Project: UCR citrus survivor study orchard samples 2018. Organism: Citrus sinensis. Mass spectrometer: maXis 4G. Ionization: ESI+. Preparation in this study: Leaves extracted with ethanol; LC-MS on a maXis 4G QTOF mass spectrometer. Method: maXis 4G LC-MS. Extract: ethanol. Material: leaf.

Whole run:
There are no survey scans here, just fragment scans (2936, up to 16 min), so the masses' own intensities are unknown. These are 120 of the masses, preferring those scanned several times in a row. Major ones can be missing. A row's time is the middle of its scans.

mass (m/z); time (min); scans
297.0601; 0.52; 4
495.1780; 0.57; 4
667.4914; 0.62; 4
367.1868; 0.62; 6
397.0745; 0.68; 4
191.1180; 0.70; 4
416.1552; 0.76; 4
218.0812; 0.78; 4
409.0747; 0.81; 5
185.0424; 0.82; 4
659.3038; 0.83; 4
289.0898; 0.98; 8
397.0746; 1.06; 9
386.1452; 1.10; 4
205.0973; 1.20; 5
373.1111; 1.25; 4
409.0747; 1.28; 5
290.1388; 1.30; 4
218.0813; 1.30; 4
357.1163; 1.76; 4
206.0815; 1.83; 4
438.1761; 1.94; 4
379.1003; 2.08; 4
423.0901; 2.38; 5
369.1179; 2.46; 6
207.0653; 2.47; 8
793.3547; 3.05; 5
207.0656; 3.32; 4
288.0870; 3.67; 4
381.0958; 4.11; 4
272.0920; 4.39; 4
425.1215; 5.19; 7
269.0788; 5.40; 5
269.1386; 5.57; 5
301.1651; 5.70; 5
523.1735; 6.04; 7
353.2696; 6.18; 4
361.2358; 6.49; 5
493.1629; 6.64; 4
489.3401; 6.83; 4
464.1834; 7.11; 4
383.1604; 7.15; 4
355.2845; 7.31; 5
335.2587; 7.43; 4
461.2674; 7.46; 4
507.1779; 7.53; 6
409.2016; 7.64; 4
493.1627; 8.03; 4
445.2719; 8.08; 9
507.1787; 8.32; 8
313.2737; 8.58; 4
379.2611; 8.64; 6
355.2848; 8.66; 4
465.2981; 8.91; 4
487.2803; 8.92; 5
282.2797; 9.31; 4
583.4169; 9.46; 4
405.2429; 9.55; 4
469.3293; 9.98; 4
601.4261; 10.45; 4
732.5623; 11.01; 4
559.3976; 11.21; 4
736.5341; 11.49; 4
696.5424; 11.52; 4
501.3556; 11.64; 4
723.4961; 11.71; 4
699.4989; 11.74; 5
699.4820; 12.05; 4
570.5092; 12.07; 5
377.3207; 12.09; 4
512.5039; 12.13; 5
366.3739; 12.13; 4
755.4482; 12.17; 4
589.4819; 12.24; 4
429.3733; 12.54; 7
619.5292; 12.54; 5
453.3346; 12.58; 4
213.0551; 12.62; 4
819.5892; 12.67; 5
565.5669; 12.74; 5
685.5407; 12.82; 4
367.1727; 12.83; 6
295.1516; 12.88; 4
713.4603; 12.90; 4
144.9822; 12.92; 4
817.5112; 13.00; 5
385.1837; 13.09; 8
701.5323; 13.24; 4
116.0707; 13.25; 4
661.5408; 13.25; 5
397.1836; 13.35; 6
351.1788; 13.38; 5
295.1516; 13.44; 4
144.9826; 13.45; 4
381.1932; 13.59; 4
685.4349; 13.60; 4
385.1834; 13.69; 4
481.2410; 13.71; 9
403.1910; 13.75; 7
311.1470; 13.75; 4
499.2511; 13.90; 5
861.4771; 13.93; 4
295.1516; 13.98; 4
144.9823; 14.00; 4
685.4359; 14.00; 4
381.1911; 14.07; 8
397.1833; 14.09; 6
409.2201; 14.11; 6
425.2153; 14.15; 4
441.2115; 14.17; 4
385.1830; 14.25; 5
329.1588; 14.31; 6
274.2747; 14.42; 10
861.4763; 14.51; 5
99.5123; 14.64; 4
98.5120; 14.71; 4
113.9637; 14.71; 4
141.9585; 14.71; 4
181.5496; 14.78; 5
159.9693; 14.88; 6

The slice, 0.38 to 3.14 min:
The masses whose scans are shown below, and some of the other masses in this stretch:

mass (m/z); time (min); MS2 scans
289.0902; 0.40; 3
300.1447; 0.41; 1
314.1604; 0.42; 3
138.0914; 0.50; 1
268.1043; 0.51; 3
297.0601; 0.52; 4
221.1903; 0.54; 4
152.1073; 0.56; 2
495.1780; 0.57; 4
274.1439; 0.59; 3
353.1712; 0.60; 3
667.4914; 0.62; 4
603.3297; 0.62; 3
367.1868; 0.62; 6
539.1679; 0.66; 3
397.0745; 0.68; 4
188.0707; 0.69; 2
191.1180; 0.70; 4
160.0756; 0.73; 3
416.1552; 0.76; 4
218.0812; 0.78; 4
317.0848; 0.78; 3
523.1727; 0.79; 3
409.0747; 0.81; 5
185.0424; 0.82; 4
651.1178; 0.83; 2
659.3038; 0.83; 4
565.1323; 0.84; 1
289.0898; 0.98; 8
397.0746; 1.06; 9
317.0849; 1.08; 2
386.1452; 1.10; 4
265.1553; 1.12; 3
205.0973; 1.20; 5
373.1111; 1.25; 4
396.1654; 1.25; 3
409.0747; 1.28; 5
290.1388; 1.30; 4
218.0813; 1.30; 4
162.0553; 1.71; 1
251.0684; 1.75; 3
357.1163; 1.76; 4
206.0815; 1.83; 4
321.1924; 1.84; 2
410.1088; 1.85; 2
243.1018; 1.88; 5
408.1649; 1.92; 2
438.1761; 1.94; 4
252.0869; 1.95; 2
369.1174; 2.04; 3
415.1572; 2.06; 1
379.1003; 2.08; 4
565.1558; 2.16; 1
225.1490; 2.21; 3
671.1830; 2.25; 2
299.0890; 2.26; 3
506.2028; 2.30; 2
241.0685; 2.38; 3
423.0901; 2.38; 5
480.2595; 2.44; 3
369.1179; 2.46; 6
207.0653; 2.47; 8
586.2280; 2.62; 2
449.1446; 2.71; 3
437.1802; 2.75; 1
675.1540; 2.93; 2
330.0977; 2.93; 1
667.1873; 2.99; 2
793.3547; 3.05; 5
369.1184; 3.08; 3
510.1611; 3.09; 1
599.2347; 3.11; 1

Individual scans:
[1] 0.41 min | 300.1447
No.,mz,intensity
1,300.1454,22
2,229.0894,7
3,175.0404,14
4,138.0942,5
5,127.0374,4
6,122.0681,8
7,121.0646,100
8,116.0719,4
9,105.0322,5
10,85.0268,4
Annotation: Composition C14H22NO6+; not identified further. This scan alone may not settle the call. Estimated probability 0.96.
Peak formulas, by exact mass:
300.1454 precursor
121.0646 C8H9O+

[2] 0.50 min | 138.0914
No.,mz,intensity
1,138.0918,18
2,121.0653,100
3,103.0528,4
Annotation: Composition C8H12NO+; not identified further. Estimated probability 1.00.
Peak formulas, by exact mass:
138.0918 precursor
121.0653 C8H9O+ (loss of NH3)

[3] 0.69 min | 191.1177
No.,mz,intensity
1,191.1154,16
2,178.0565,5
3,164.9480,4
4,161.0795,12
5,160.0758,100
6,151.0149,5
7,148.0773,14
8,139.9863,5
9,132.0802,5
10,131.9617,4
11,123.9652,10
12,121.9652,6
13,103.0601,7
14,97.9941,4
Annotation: Ion C11H15N2O+, likely [M+H]+ of C11H14N2O; structure open. Estimated probability 0.94. Likely class: Indoles and derivatives.
Chance of each structure for C11H14N2O [M+H]+:
24% N-Methylserotonin, CNCCc1c[nH]c2ccc(O)cc12
23% Norpsilocin, CNCCc1c[nH]c2cccc(O)c12
9% alline, CN1CCC2(O)c3ccccc3NC12
44% other
Peak formulas, by exact mass:
160.0758 C10H10NO+ (loss of CH5N)
132.0802 C9H10N+ (loss of C2H5NO)

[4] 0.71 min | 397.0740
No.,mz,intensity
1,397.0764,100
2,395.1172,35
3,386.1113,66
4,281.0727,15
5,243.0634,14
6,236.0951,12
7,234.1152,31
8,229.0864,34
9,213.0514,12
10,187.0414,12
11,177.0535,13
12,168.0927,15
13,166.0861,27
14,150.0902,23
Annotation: Best ion formula, uncertain: C15H18NaO11+. Another ion of the same compound would help confirm this.

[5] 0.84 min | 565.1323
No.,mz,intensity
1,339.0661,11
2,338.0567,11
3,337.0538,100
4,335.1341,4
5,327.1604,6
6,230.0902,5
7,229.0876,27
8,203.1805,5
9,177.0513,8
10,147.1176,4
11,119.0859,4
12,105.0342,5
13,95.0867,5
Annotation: Ion C27H26NaO12+, likely [M+Na]+ of C27H26O12; structure open. Estimated probability 0.76. Likely class: Stilbenes.
Chance of each structure for C27H26O12 [M+Na]+:
15% Resveratrol 4'-(6-galloylglucoside), O=C(OCC1OC(Oc2ccc(C=Cc3cc(O)cc(O)c3)cc2)C(O)C(O)C1O)c1cc(O)c(O)c(O)c1
10% O=C(OCC1OC(Oc2cc(O)cc(C=Cc3ccc(O)cc3)c2)C(O)C(O)C1O)c1cc(O)c(O)c(O)c1
6% Resveratrol 4'-(2-galloylglucoside), O=C(OC1C(Oc2ccc(C=Cc3cc(O)cc(O)c3)cc2)OC(CO)C(O)C1O)c1cc(O)c(O)c(O)c1
4% O=C(OC1C(Oc2cc(O)cc(C=Cc3ccc(O)cc3)c2)OC(CO)C(O)C1O)c1cc(O)c(O)c(O)c1
65% other
Peak formulas, by exact mass:
327.1604 C20H23O4+
177.0513 C8H10NaO3+
147.1176 C11H15+
119.0859 C9H11+
105.0342 C7H5O+

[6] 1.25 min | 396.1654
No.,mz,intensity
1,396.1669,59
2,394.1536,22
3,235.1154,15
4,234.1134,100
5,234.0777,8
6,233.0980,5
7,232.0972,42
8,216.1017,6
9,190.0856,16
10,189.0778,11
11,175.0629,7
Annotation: Best ion formula, uncertain: C19H26NO8+. Estimated probability 0.61.
Peak formulas, by exact mass:
396.1669 precursor
234.1134 C13H16NO3+
232.0972 C13H14NO3+
216.1017 C13H14NO2+
190.0856 C11H12NO2+
189.0778 C11H11NO2+•

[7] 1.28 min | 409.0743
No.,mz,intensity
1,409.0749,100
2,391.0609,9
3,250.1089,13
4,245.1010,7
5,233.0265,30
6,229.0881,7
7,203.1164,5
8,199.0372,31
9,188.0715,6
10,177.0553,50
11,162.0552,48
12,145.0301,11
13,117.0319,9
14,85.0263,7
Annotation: [M+Na]+ of C16H18O11, probably O-Feruloylgalactaric acid, COc1cc(C=CC(=O)OC(C(=O)O)C(O)C(O)C(O)C(=O)O)ccc1O. Estimated probability 0.80. Likely class: Organooxygen compounds. This scan alone may not settle the call.
Chance of each structure for C16H18O11 [M+Na]+:
80% O-Feruloylgalactaric acid, COc1cc(C=CC(=O)OC(C(=O)O)C(O)C(O)C(O)C(=O)O)ccc1O
20% other
Peak formulas, by exact mass:
409.0749 precursor
233.0265 C6H10NaO8+
199.0372 C10H8NaO3+
177.0553 C10H9O3+ feruloyl acylium
117.0319 C6H6NaO+
85.0263 C2H6NaO2+

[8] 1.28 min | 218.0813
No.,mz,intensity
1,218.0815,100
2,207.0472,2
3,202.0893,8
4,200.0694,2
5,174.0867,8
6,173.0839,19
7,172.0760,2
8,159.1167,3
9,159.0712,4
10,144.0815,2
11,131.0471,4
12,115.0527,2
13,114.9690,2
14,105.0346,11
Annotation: Composition C12H12NO3+; not identified further.

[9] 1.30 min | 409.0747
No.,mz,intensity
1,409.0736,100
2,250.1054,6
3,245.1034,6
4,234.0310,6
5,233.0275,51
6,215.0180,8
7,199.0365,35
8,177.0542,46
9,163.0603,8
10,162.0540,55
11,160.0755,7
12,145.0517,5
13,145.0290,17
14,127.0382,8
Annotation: Composition C16H18NaO11+; not identified further. Estimated probability 0.99. Likely class: Organooxygen compounds.
Peak formulas, by exact mass:
409.0736 precursor
233.0275 C6H10NaO8+
215.0180 C8H7O7+
199.0365 C10H8NaO3+
177.0542 C10H9O3+
145.0290 C9H5O2+
127.0382 C6H7O3+

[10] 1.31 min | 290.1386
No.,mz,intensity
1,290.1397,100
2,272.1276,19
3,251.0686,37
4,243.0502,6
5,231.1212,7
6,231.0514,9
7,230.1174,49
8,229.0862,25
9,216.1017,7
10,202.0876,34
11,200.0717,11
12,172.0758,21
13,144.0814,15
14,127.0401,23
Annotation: Ion C16H20NO4+, likely [M+H]+ of C16H19NO4; structure open.

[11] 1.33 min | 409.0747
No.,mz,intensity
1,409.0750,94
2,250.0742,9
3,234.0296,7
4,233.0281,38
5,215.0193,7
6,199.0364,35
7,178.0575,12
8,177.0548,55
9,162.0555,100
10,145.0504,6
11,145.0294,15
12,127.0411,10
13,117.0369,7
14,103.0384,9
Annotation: Composition C16H18NaO11+; not identified further. Estimated probability 0.99. Likely class: Organooxygen compounds.
Peak formulas, by exact mass:
409.0750 precursor
233.0281 C8H9O8+
215.0193 C8H7O7+
199.0364 C10H8NaO3+
177.0548 C10H9O3+
145.0504 C6H9O4+
145.0294 C9H5O2+
103.0384 C4H7O3+

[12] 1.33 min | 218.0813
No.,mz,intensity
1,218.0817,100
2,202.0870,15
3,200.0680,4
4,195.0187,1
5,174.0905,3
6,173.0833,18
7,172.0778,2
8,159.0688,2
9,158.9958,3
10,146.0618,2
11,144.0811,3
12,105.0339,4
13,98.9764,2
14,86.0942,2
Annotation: Composition C12H12NO3+; not identified further. This scan alone may not settle the call. Estimated probability 0.97.
Peak formulas, by exact mass:
218.0817 precursor
174.0905 C11H12NO+ (loss of CO2)
173.0833 C11H11NO+•
159.0688 C10H9NO+•
144.0811 C10H10N+ (loss of C2H2O3)
105.0339 C7H5O+

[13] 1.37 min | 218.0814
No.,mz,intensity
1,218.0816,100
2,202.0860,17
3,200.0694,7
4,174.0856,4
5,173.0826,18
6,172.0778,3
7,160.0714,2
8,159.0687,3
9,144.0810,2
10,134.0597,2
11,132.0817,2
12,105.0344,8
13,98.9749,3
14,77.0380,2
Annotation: Composition C12H12NO3+; not identified further. This scan alone may not settle the call. Estimated probability 0.97.
Peak formulas, by exact mass:
218.0816 precursor
173.0826 C11H11NO+•
159.0687 C10H9NO+•
144.0810 C10H10N+ (loss of C2H2O3)
134.0597 C8H8NO+ (loss of C4H4O2)
132.0817 C9H10N+ (loss of C3H2O3)
105.0344 C7H5O+
77.0380 C6H5+

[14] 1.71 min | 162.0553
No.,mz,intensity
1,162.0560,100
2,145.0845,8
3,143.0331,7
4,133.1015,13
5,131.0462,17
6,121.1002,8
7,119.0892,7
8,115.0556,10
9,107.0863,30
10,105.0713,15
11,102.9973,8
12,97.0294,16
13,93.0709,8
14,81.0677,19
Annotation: Composition C9H8NO2+; not identified further. This scan alone may not settle the call.

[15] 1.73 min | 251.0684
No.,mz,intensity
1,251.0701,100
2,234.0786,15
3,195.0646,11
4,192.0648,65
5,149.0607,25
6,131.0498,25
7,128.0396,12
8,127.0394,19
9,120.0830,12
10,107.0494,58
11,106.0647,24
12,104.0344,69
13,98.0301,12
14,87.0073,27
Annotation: Low-mass fragments fit 127.0394 C6H7O3+, 107.0494 C7H7O+, 106.0647 C7H8N+, 104.0344 C3H6NO3+, 87.0073 C3H3O3+. No formula scored well. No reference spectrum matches.

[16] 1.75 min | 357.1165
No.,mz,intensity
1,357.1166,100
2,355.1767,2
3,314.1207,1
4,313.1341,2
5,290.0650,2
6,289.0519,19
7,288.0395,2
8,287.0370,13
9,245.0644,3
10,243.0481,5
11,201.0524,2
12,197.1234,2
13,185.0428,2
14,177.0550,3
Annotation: Ion C14H22NaO9+, likely [M+Na]+ of C14H22O9; structure open. This scan alone may not settle the call. Estimated probability 0.80.
Peak formulas, by exact mass:
357.1166 precursor
289.0519 C9H14NaO9+ (loss of C5H8)
287.0370 C9H12NaO9+ (loss of C5H10)
245.0644 C10H13O7+
243.0481 C8H12NaO7+
185.0428 C6H10NaO5+
177.0550 C10H9O3+

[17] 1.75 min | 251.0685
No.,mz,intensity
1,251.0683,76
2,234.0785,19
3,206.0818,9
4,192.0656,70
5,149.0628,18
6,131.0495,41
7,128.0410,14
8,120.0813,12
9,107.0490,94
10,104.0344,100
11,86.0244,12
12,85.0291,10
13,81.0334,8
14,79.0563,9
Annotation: Low-mass fragments fit 120.0813 C8H10N+, 107.0490 C7H7O+, 104.0344 C3H6NO3+, 81.0334 C5H5O+. No formula scored well. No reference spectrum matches.

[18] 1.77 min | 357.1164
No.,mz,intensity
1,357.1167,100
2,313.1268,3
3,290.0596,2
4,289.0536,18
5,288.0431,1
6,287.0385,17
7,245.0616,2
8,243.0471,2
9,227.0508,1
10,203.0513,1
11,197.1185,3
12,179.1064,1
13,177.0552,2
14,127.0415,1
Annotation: Ion C14H22NaO9+, likely [M+Na]+ of C14H22O9; structure open. Estimated probability 0.84.
Chance of each structure for C14H22O9 [M+Na]+:
9% C=CC(C)(C)OC1OC(COC(=O)CC(=O)O)C(O)C(O)C1O (in silico)
3% CC(C)=CCOC1OC(COC(=O)CC(=O)O)C(O)C(O)C1O (in silico)
88% other
Peak formulas, by exact mass:
357.1167 precursor
313.1268 C13H22NaO7+ (loss of CO2)
289.0536 C9H14NaO9+ (loss of C5H8)
287.0385 C9H12NaO9+ (loss of C5H10)
243.0471 C8H12NaO7+
179.1064 C11H15O2+
177.0552 C10H9O3+

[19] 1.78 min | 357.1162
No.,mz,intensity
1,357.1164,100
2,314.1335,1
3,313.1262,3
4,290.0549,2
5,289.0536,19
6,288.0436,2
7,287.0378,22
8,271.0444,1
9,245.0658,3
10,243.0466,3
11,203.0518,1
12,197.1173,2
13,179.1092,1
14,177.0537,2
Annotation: Ion C14H22NaO9+, likely [M+Na]+ of C14H22O9; structure open. Estimated probability 0.85.
Chance of each structure for C14H22O9 [M+Na]+:
9% C=CC(C)(C)OC1OC(COC(=O)CC(=O)O)C(O)C(O)C1O (in silico)
3% CC(C)=CCOC1OC(COC(=O)CC(=O)O)C(O)C(O)C1O (in silico)
88% other
Peak formulas, by exact mass:
357.1164 precursor
313.1262 C13H22NaO7+ (loss of CO2)
289.0536 C9H14NaO9+ (loss of C5H8)
287.0378 C9H12NaO9+ (loss of C5H10)
245.0658 C10H13O7+
243.0466 C8H12NaO7+
203.0518 C6H12NaO6+
197.1173 C11H17O3+
177.0537 C10H9O3+

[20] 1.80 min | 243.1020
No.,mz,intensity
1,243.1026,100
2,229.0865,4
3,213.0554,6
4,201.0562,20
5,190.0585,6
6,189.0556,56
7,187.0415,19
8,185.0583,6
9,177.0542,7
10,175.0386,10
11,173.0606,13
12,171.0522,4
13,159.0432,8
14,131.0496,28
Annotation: Composition C15H15O3+; not identified further. This scan alone may not settle the call.

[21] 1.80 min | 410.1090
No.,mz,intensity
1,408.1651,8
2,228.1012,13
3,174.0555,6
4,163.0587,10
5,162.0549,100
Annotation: Ion C18H20NO10+, likely [M+H]+ of C18H19NO10; structure open. Estimated probability 0.78.
Chance of each structure for C18H19NO10 [M+H]+:
12% O=C(O)CC(=O)OCC1OC(Oc2cccc3ccc(O)nc23)C(O)C(O)C1O (in silico)
88% other
Peak formulas, by exact mass:
228.1012 C14H14NO2+
174.0555 C10H8NO2+
162.0549 C9H8NO2+

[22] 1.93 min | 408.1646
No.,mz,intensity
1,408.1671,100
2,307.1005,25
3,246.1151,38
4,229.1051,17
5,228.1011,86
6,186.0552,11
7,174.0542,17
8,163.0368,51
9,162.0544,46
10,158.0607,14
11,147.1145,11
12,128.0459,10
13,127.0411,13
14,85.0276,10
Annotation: Composition C20H26NO8+; not identified further. This scan alone may not settle the call.

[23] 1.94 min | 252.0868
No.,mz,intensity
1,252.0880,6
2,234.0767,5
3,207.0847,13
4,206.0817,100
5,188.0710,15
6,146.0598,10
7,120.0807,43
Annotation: Composition C12H14NO5+; not identified further. Estimated probability 1.00. Likely class: Carboxylic acids and derivatives.
Peak formulas, by exact mass:
252.0880 precursor
234.0767 C12H12NO4+ (loss of H2O)
206.0817 C11H12NO3+ (loss of CH2O2)
188.0710 C11H10NO2+ (loss of CH2O2 + H2O)
146.0598 C9H8NO+
120.0807 C8H10N+

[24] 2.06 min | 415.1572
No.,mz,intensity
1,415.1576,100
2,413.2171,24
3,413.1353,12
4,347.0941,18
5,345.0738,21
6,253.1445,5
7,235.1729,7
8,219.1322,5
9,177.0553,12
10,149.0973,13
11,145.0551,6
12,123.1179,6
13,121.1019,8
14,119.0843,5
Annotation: Precursor loses C5H8 to 347.0941. No formula scored well. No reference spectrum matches.

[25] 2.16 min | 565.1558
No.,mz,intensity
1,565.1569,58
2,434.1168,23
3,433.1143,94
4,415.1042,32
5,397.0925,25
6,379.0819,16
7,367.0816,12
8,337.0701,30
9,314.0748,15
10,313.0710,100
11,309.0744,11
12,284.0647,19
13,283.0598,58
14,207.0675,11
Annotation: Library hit: Isovitexin 2''-O-arabinoside; C26H28O14; [M+H]+; O=c1cc(-c2ccc(O)cc2)oc2cc(O)c(C3OC(CO)C(O)C(O)C3OC3OCC(O)C(O)C3O)c(O)c12. The spectrum does not separate it from O=c1c(-c2ccc(O)cc2)coc2c(C3OC(CO)C(O)C(OC4OCC(O)C(O)C4O)C3O)c(O)cc(O)c12. Class: Phenylpropanoids and polyketides / Flavonoids.
Peak formulas, by exact mass:
565.1569 precursor
433.1143 C21H21O10+
397.0925 C21H17O8+
367.0816 C20H15O7+
337.0701 C19H13O6+
313.0710 C17H13O6+
309.0744 C18H13O5+
283.0598 C16H11O5+

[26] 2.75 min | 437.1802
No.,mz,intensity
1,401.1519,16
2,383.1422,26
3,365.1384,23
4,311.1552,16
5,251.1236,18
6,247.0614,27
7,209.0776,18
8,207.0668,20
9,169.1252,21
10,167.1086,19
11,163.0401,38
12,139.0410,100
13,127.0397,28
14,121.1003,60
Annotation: Low-mass fragments fit 127.0397 C6H7O3+. No formula scored well. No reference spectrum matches.

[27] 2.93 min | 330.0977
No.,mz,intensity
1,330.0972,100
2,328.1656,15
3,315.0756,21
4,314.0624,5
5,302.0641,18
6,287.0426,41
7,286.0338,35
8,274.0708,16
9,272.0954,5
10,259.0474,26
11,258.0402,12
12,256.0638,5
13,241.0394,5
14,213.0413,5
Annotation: Ion C17H16NO6+, likely [M+H]+ of C17H15NO6; structure open. Estimated probability 0.94.
Peak formulas, by exact mass:
330.0972 precursor
287.0426 C14H9NO6+•
286.0338 C14H8NO6+ (loss of C3H8)
274.0708 C14H12NO5+ (loss of C3H4O)
259.0474 C13H9NO5+•
258.0402 C13H8NO5+ (loss of C4H8O)
213.0413 C12H7NO3+•

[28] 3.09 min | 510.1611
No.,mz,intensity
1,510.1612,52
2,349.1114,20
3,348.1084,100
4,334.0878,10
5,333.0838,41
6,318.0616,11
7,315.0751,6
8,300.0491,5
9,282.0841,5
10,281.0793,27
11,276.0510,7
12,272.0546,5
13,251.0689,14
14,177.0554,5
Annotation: Ion C23H28NO12+, likely [M+H]+ of C23H27NO12; structure open. Estimated probability 0.91. Likely class: Quinolines and derivatives.
Peak formulas, by exact mass:
510.1612 precursor
348.1084 C17H18NO7+
333.0838 C16H15NO7+•
318.0616 C15H12NO7+
300.0491 C15H10NO6+
276.0510 C13H10NO6+
272.0546 C14H10NO5+
177.0554 C10H9O3+

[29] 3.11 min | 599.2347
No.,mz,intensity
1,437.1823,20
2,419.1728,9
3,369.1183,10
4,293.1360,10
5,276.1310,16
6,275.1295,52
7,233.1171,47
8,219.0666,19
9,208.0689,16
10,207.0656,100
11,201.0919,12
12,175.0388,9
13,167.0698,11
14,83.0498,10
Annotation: Composition C28H39O14+; not identified further. Estimated probability 0.94.
Peak formulas, by exact mass:
437.1823 C22H29O9+
369.1183 C17H21O9+
233.1171 C14H17O3+
207.0656 C11H11O4+
201.0919 C13H13O2+
175.0388 C10H7O3+
167.0698 C9H11O3+
83.0498 C5H7O+

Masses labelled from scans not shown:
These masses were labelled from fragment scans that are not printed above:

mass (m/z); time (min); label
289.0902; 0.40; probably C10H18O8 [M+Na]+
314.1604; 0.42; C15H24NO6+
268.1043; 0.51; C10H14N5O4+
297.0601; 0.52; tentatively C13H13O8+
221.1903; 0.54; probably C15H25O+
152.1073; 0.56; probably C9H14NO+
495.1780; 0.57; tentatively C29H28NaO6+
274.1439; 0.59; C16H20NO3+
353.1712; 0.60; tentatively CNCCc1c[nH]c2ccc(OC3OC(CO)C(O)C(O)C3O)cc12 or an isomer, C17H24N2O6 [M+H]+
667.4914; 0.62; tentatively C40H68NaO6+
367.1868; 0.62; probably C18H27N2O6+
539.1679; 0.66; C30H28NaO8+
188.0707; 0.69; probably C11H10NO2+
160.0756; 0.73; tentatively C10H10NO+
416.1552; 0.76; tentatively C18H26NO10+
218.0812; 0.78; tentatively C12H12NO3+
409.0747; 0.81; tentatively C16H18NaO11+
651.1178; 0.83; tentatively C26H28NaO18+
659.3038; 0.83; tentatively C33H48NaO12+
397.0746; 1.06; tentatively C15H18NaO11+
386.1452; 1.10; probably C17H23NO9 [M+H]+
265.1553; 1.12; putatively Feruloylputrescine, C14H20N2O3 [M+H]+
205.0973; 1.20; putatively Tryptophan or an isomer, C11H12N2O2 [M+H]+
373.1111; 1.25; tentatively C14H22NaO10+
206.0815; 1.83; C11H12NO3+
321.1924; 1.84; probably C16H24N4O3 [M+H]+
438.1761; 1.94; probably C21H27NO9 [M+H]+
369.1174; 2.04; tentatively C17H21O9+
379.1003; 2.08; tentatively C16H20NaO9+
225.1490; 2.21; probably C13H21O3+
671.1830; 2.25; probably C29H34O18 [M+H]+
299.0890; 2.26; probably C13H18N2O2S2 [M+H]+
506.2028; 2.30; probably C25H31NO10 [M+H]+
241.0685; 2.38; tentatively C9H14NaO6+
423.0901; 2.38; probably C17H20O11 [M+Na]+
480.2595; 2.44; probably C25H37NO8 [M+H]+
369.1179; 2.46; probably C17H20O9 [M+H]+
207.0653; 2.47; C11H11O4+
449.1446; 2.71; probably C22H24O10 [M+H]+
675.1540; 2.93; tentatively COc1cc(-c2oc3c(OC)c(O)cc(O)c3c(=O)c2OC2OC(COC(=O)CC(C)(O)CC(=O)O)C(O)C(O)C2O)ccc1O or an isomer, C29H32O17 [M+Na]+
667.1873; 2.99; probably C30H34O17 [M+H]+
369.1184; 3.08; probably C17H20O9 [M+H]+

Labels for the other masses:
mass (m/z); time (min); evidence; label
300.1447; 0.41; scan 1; probably C14H22NO6+
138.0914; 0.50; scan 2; C8H12NO+
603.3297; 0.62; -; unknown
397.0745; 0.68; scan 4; tentatively C15H18NaO11+
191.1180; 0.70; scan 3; probably C11H14N2O [M+H]+
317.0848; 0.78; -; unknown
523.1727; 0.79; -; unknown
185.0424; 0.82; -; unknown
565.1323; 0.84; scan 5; probably C27H26O12 [M+Na]+
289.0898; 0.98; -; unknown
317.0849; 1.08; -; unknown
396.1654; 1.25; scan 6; tentatively C19H26NO8+
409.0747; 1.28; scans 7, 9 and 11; likely O-Feruloylgalactaric acid, C16H18O11 [M+Na]+
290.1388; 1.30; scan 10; probably C16H19NO4 [M+H]+
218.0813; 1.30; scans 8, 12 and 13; probably C12H12NO3+
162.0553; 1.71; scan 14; probably C9H8NO2+
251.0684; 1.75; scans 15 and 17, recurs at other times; unknown (perhaps background, or a peak's tail)
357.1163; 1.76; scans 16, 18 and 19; probably C14H22O9 [M+Na]+
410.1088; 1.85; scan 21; probably C18H19NO10 [M+H]+
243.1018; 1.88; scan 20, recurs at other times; probably C15H15O3+ (perhaps background, or a peak's tail)
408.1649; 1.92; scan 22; probably C20H26NO8+
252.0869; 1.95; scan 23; C12H14NO5+
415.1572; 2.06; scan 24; unknown
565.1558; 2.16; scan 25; putatively Isovitexin 2''-O-arabinoside or an isomer, C26H28O14 [M+H]+
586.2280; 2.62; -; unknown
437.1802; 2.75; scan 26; unknown
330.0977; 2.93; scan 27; probably C17H15NO6 [M+H]+
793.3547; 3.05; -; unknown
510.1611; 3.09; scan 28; probably C23H27NO12 [M+H]+
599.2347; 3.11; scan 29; C28H39O14+